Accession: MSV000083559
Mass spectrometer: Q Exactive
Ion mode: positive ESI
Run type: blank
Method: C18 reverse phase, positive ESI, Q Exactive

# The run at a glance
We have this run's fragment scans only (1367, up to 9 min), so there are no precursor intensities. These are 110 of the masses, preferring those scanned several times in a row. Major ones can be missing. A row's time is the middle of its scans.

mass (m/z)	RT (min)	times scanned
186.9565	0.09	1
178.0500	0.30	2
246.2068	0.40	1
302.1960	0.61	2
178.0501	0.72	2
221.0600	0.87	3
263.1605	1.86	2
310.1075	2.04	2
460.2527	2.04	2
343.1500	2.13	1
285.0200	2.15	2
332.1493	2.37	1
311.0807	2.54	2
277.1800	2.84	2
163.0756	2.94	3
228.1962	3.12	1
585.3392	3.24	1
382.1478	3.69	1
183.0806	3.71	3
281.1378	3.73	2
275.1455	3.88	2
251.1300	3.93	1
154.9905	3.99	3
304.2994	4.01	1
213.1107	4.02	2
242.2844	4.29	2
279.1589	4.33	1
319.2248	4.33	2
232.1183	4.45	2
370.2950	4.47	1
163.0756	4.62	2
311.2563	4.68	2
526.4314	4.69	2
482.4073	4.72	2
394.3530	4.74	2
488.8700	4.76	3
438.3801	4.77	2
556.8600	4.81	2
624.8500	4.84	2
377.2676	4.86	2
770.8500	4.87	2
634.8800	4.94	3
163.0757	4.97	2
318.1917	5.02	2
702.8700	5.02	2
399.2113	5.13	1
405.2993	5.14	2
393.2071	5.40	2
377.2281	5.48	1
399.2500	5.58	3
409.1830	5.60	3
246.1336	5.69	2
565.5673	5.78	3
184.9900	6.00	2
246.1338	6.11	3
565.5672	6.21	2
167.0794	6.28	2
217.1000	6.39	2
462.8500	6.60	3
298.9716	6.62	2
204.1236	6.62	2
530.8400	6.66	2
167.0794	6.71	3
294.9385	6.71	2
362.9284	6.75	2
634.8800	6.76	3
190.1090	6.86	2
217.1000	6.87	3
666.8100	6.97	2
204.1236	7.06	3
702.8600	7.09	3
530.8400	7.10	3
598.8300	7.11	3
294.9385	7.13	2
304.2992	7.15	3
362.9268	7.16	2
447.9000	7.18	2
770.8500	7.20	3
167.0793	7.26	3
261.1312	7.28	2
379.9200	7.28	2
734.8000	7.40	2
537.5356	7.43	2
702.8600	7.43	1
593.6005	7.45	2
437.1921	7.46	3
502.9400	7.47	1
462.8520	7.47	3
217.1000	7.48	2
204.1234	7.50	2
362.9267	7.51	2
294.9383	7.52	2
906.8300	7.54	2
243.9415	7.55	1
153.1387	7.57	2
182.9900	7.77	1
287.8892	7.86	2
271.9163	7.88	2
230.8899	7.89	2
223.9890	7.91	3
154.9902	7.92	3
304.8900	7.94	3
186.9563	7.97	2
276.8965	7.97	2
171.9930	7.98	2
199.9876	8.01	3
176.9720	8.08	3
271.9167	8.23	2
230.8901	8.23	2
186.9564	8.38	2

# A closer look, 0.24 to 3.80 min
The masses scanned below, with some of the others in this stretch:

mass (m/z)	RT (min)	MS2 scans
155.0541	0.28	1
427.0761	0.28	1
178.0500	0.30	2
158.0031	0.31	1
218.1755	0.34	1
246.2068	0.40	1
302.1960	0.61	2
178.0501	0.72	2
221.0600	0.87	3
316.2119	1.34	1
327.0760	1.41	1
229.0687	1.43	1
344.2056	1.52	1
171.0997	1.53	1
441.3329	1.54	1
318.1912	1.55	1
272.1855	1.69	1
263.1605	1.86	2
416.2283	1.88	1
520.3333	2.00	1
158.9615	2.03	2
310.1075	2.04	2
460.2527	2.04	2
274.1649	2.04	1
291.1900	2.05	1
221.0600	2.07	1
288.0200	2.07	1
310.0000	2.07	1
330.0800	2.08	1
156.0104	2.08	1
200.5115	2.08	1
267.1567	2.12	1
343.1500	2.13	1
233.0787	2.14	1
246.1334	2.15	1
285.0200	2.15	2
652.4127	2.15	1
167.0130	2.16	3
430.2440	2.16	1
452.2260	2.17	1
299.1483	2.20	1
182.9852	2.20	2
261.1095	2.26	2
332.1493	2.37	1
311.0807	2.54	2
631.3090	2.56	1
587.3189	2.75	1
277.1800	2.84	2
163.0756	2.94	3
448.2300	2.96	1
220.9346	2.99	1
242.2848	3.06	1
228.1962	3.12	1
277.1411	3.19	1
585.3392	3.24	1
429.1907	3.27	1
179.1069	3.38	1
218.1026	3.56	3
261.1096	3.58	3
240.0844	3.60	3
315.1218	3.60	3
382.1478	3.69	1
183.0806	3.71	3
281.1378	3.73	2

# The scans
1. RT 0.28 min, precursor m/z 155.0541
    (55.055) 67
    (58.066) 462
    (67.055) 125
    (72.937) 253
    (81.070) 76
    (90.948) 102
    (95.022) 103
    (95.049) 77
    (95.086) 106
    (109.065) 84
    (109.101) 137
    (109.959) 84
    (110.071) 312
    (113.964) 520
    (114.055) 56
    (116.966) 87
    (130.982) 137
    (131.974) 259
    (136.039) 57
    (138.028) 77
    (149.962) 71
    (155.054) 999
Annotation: Neutral losses: NH3 to 138.028. Tentative composition C3H8N4NaO2+. This spectrum alone may not be enough to confirm it. Much of the strong signal is not assigned to this ion.

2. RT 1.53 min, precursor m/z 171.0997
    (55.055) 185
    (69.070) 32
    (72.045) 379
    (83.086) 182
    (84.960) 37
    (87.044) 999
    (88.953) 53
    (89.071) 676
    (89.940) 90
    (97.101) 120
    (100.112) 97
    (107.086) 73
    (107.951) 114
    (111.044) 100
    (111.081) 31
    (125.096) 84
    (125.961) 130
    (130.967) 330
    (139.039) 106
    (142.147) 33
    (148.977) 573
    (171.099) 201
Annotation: Fragments with one fitting formula: 97.101 C7H13+.

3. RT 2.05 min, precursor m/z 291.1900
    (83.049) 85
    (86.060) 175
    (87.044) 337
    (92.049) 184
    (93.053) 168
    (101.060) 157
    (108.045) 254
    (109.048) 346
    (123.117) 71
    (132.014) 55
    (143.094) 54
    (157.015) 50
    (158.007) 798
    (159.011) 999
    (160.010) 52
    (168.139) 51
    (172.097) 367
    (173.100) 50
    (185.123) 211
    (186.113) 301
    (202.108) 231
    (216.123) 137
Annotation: Fragments with one fitting formula: 123.117 C9H15+, 92.049 C6H6N+, 87.044 C4H7O2+, 86.060 C4H8NO+.

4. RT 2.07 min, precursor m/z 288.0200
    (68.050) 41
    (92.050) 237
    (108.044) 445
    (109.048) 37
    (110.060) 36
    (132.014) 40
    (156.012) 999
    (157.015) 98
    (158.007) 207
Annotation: Tentatively Cc1onc(NS(=O)(=O)c2ccc(N)cc2)c1Cl (C10H10ClN3O3S, [M+H]+).
Chance of each structure for C10H10ClN3O3S [M+H]+:
Cc1onc(NS(=O)(=O)c2ccc(N)cc2)c1Cl (67%)
none of these (33%)

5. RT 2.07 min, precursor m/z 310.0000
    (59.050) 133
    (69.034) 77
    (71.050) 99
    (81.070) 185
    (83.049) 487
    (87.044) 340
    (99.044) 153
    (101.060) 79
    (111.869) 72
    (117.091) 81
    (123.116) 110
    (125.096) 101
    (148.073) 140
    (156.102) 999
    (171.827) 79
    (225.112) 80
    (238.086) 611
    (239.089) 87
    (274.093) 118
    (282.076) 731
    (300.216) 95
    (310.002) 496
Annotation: Elutes with scan 4, and the two masses fit one molecule, C10H10ClN3O3S, as [M+H]+ there and [M+Na]+ here. Without that clue: Fragments with one fitting formula: 87.044 C4H7O2+, 81.070 C6H9+, 71.050 C4H7O+, 69.034 C4H5O+, 59.050 C3H7O+.

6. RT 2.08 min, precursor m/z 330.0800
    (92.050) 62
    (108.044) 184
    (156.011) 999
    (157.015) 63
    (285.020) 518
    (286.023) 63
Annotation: Formula candidates: C17H16NO4S+ 0.72. If right, neutral C17H15NO4S, [M+H]+. Under C17H16NO4S+: assigned product ions: 285.020 C15H9O4S+, 156.011 C6H6NO2S+, 108.044 C6H6NO+.

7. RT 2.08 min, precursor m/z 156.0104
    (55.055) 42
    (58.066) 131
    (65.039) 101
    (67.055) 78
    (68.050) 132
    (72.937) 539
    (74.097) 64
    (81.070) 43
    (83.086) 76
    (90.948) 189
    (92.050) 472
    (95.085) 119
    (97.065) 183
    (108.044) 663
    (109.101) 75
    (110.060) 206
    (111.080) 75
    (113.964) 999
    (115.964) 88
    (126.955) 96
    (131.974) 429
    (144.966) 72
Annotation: Neutral losses: C3H6 to 113.964. C6H6NO2S+; most likely C6H5NO2S as [M+H]+. No structure assigned.

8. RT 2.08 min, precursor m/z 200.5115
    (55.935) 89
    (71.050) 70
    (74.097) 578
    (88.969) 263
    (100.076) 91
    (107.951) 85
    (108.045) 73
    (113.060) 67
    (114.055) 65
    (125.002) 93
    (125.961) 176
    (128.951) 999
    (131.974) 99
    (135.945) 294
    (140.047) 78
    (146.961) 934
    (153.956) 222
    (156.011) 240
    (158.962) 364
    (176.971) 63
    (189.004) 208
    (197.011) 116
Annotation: Likely inorganic or metal-containing ion.

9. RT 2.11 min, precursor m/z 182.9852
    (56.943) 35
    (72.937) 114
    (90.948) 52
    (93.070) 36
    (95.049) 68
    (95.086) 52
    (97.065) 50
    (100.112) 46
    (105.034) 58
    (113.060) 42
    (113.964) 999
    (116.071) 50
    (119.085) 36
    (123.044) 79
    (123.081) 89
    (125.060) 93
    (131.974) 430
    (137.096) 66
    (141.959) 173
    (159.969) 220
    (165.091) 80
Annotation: Probably not a sample metabolite as such: iron adduct ion, FeC5H7N2O2+. A better scan would help confirm this.

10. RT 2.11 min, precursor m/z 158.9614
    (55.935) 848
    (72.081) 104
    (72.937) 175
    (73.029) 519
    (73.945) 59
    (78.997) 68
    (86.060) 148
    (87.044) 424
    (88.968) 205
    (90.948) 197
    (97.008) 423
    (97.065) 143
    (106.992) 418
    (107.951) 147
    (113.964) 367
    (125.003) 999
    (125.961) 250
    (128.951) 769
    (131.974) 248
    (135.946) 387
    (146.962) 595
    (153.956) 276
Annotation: Likely salt cluster ion.

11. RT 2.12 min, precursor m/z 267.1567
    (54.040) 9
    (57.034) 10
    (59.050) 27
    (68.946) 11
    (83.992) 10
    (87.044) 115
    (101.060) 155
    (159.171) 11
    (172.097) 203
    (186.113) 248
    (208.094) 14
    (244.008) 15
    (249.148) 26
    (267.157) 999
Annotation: Tentative composition C13H24NaO4+. A better scan would help confirm this.

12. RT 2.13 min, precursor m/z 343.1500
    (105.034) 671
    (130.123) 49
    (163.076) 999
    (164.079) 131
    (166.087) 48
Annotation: Formula candidates: C15H23N2O7+ 0.41.

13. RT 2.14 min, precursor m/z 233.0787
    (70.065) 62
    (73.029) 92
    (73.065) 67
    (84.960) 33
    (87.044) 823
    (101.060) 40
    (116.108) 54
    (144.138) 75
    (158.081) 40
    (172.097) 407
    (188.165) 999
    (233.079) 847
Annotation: Assigned ions: 101.060 C5H9O2+, 87.044 C4H7O2+, 73.065 C4H9O+, 73.029 C3H5O2+. Tentative composition C11H14NaO4+.

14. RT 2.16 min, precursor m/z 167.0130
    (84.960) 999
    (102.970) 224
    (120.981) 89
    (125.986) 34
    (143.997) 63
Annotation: Probably not a sample metabolite as such: calcium adduct ion, CaC5H7N2O2+.

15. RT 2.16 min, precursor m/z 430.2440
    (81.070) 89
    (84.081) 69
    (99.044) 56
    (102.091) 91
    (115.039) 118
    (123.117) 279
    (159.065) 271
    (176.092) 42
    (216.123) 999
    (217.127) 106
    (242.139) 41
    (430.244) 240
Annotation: [M+H]+ of C21H35NO8, probably COC(=O)CCC(=O)OCCN1C(C)(C)CC(OC(=O)CCC(=O)OC)CC1(C)C.
Chance of each structure for C21H35NO8 [M+H]+:
COC(=O)CCC(=O)OCCN1C(C)(C)CC(OC(=O)CCC(=O)OC)CC1(C)C (78%)
none of these (22%)

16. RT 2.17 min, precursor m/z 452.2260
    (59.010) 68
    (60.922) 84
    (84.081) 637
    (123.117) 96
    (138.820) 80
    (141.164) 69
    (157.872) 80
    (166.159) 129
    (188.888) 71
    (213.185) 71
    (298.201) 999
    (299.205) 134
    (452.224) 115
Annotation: Elutes with scan 15, and the two masses fit one molecule, C21H35NO8, as [M+H]+ there and [M+Na]+ here. Tentatively COC(=O)CCC(=O)OCCN1C(C)(C)CC(OC(=O)CCC(=O)OC)CC1(C)C (C21H35NO8, [M+Na]+).
Chance of each structure for C21H35NO8 [M+Na]+:
COC(=O)CCC(=O)OCCN1C(C)(C)CC(OC(=O)CCC(=O)OC)CC1(C)C (50%)
none of these (50%)

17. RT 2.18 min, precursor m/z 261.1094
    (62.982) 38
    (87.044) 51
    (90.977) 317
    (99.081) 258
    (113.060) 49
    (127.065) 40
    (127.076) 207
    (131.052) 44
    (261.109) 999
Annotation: C13H18NaO4+; most likely C13H18O4 as [M+Na]+. No structure assigned. Another ion of the same compound would help confirm this.

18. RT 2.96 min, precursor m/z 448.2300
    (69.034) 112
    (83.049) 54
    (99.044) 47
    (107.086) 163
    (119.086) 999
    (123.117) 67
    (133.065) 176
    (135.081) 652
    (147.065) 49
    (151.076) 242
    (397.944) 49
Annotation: Tentative composition C24H34NO7+.

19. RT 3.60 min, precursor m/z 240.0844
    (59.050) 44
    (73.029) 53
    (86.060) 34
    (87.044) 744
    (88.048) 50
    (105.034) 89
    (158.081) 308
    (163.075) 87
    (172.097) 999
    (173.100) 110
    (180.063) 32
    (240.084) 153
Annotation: C9H15NNaO5+; most likely C9H15NO5 as [M+Na]+. No structure assigned. Another ion of the same compound would help confirm this.

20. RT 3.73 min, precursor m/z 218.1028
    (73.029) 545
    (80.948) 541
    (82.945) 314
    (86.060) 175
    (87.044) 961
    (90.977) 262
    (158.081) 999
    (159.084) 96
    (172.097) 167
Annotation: Neutral losses: CH2O2 to 172.097, C2H4O2 to 158.081, C5H8O4 to 86.060. C9H16NO5+; most likely C9H15NO5 as [M+H]+. No structure assigned.

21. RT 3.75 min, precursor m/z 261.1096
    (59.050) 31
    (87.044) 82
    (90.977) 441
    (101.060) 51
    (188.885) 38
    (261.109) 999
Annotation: The ion is C13H18NaO4+. Another ion of the same compound would help confirm this.

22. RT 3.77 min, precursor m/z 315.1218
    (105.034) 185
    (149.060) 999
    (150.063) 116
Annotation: Fragments: 149.060 C9H9O2+, 105.034 C7H5O+. [M+H]+ of C18H18O5, probably Diethylene glycol dibenzoate, O=C(OCCOCCOC(=O)c1ccccc1)c1ccccc1.
Chance of each structure for C18H18O5 [M+H]+:
Diethylene glycol dibenzoate, O=C(OCCOCCOC(=O)c1ccccc1)c1ccccc1 (84%)
none of these (16%)

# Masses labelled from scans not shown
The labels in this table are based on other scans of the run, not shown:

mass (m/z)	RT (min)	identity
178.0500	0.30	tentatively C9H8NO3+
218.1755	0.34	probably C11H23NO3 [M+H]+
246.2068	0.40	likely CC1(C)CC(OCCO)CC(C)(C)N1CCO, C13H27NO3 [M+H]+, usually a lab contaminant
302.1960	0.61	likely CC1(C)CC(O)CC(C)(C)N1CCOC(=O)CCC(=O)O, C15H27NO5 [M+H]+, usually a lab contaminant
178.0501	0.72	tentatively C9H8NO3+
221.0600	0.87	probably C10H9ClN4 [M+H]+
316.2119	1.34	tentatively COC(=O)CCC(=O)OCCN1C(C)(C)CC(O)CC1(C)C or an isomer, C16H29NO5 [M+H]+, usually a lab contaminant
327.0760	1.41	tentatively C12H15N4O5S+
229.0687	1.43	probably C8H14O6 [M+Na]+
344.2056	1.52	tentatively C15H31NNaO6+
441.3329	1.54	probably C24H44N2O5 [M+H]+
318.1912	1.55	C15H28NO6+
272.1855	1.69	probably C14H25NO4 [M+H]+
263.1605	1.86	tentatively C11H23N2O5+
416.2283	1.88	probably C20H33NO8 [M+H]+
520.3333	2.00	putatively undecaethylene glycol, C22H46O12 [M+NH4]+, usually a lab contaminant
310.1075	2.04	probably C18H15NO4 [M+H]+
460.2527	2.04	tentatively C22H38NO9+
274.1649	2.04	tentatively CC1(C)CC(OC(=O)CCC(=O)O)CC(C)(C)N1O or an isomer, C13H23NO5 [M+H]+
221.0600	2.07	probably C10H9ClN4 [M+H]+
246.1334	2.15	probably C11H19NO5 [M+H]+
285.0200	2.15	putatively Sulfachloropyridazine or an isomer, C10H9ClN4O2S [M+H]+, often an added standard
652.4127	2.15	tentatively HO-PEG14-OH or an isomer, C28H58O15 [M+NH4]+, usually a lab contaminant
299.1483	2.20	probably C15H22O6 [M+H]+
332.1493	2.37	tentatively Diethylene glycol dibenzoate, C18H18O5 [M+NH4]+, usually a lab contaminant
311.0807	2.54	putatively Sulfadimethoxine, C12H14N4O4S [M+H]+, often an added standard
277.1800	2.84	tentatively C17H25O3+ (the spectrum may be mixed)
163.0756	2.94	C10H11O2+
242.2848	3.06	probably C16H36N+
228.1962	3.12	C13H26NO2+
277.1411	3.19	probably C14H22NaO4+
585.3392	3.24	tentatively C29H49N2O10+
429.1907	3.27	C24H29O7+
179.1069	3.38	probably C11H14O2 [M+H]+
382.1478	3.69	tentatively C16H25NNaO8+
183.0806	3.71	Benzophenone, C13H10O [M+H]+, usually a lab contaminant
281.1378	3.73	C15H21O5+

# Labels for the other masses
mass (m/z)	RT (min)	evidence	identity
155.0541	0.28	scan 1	tentatively C3H8N4NaO2+ (the spectrum may be mixed)
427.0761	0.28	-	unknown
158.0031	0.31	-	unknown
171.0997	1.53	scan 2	unknown
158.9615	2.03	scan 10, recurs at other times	probably a salt cluster ion (perhaps background, or a peak's tail)
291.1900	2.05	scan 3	unknown
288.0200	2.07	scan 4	tentatively Cc1onc(NS(=O)(=O)c2ccc(N)cc2)c1Cl, C10H10ClN3O3S [M+H]+, often an added standard
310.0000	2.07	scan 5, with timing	probably [M+Na]+ of the molecule that gives 288.0200 (tentatively Cc1onc(NS(=O)(=O)c2ccc(N)cc2)c1Cl), often an added standard
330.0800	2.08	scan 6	unknown
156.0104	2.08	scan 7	probably C6H5NO2S [M+H]+
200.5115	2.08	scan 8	probably an inorganic or metal-containing ion
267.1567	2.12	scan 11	tentatively C13H24NaO4+
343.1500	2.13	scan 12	unknown
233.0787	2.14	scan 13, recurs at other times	tentatively C11H14NaO4+ (perhaps background, or a peak's tail)
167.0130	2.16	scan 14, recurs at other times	probably a calcium adduct ion (perhaps background, or a peak's tail)
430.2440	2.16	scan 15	likely COC(=O)CCC(=O)OCCN1C(C)(C)CC(OC(=O)CCC(=O)OC)CC1(C)C, C21H35NO8 [M+H]+, usually a lab contaminant
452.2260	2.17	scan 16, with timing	probably [M+Na]+ of the molecule that gives 430.2440 (C21H35NO8), usually a lab contaminant
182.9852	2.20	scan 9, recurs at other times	probably an iron adduct ion (perhaps background, or a peak's tail)
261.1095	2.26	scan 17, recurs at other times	probably C13H18O4 [M+Na]+ (perhaps background, or a peak's tail)
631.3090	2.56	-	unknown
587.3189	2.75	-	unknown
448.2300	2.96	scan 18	tentatively C24H34NO7+
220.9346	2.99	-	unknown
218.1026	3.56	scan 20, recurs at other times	probably C9H15NO5 [M+H]+ (perhaps background, or a peak's tail)
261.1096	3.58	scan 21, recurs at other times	probably C13H18NaO4+ (perhaps background, or a peak's tail)
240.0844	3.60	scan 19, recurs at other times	probably C9H15NO5 [M+Na]+ (perhaps background, or a peak's tail)
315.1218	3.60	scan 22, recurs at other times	likely Diethylene glycol dibenzoate, C18H18O5 [M+H]+, usually a lab contaminant (perhaps background, or a peak's tail)

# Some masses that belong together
- At 2.07 min, 2 masses probably come from one molecule, tentatively Cc1onc(NS(=O)(=O)c2ccc(N)cc2)c1Cl (C10H10ClN3O3S), often an added standard: 288.0200 [M+H]+ and 310.0000 [M+Na]+.
- At 2.16 min, 2 masses probably come from one molecule, likely COC(=O)CCC(=O)OCCN1C(C)(C)CC(OC(=O)CCC(=O)OC)CC1(C)C (C21H35NO8), usually a lab contaminant: 430.2440 [M+H]+ and 452.2260 [M+Na]+.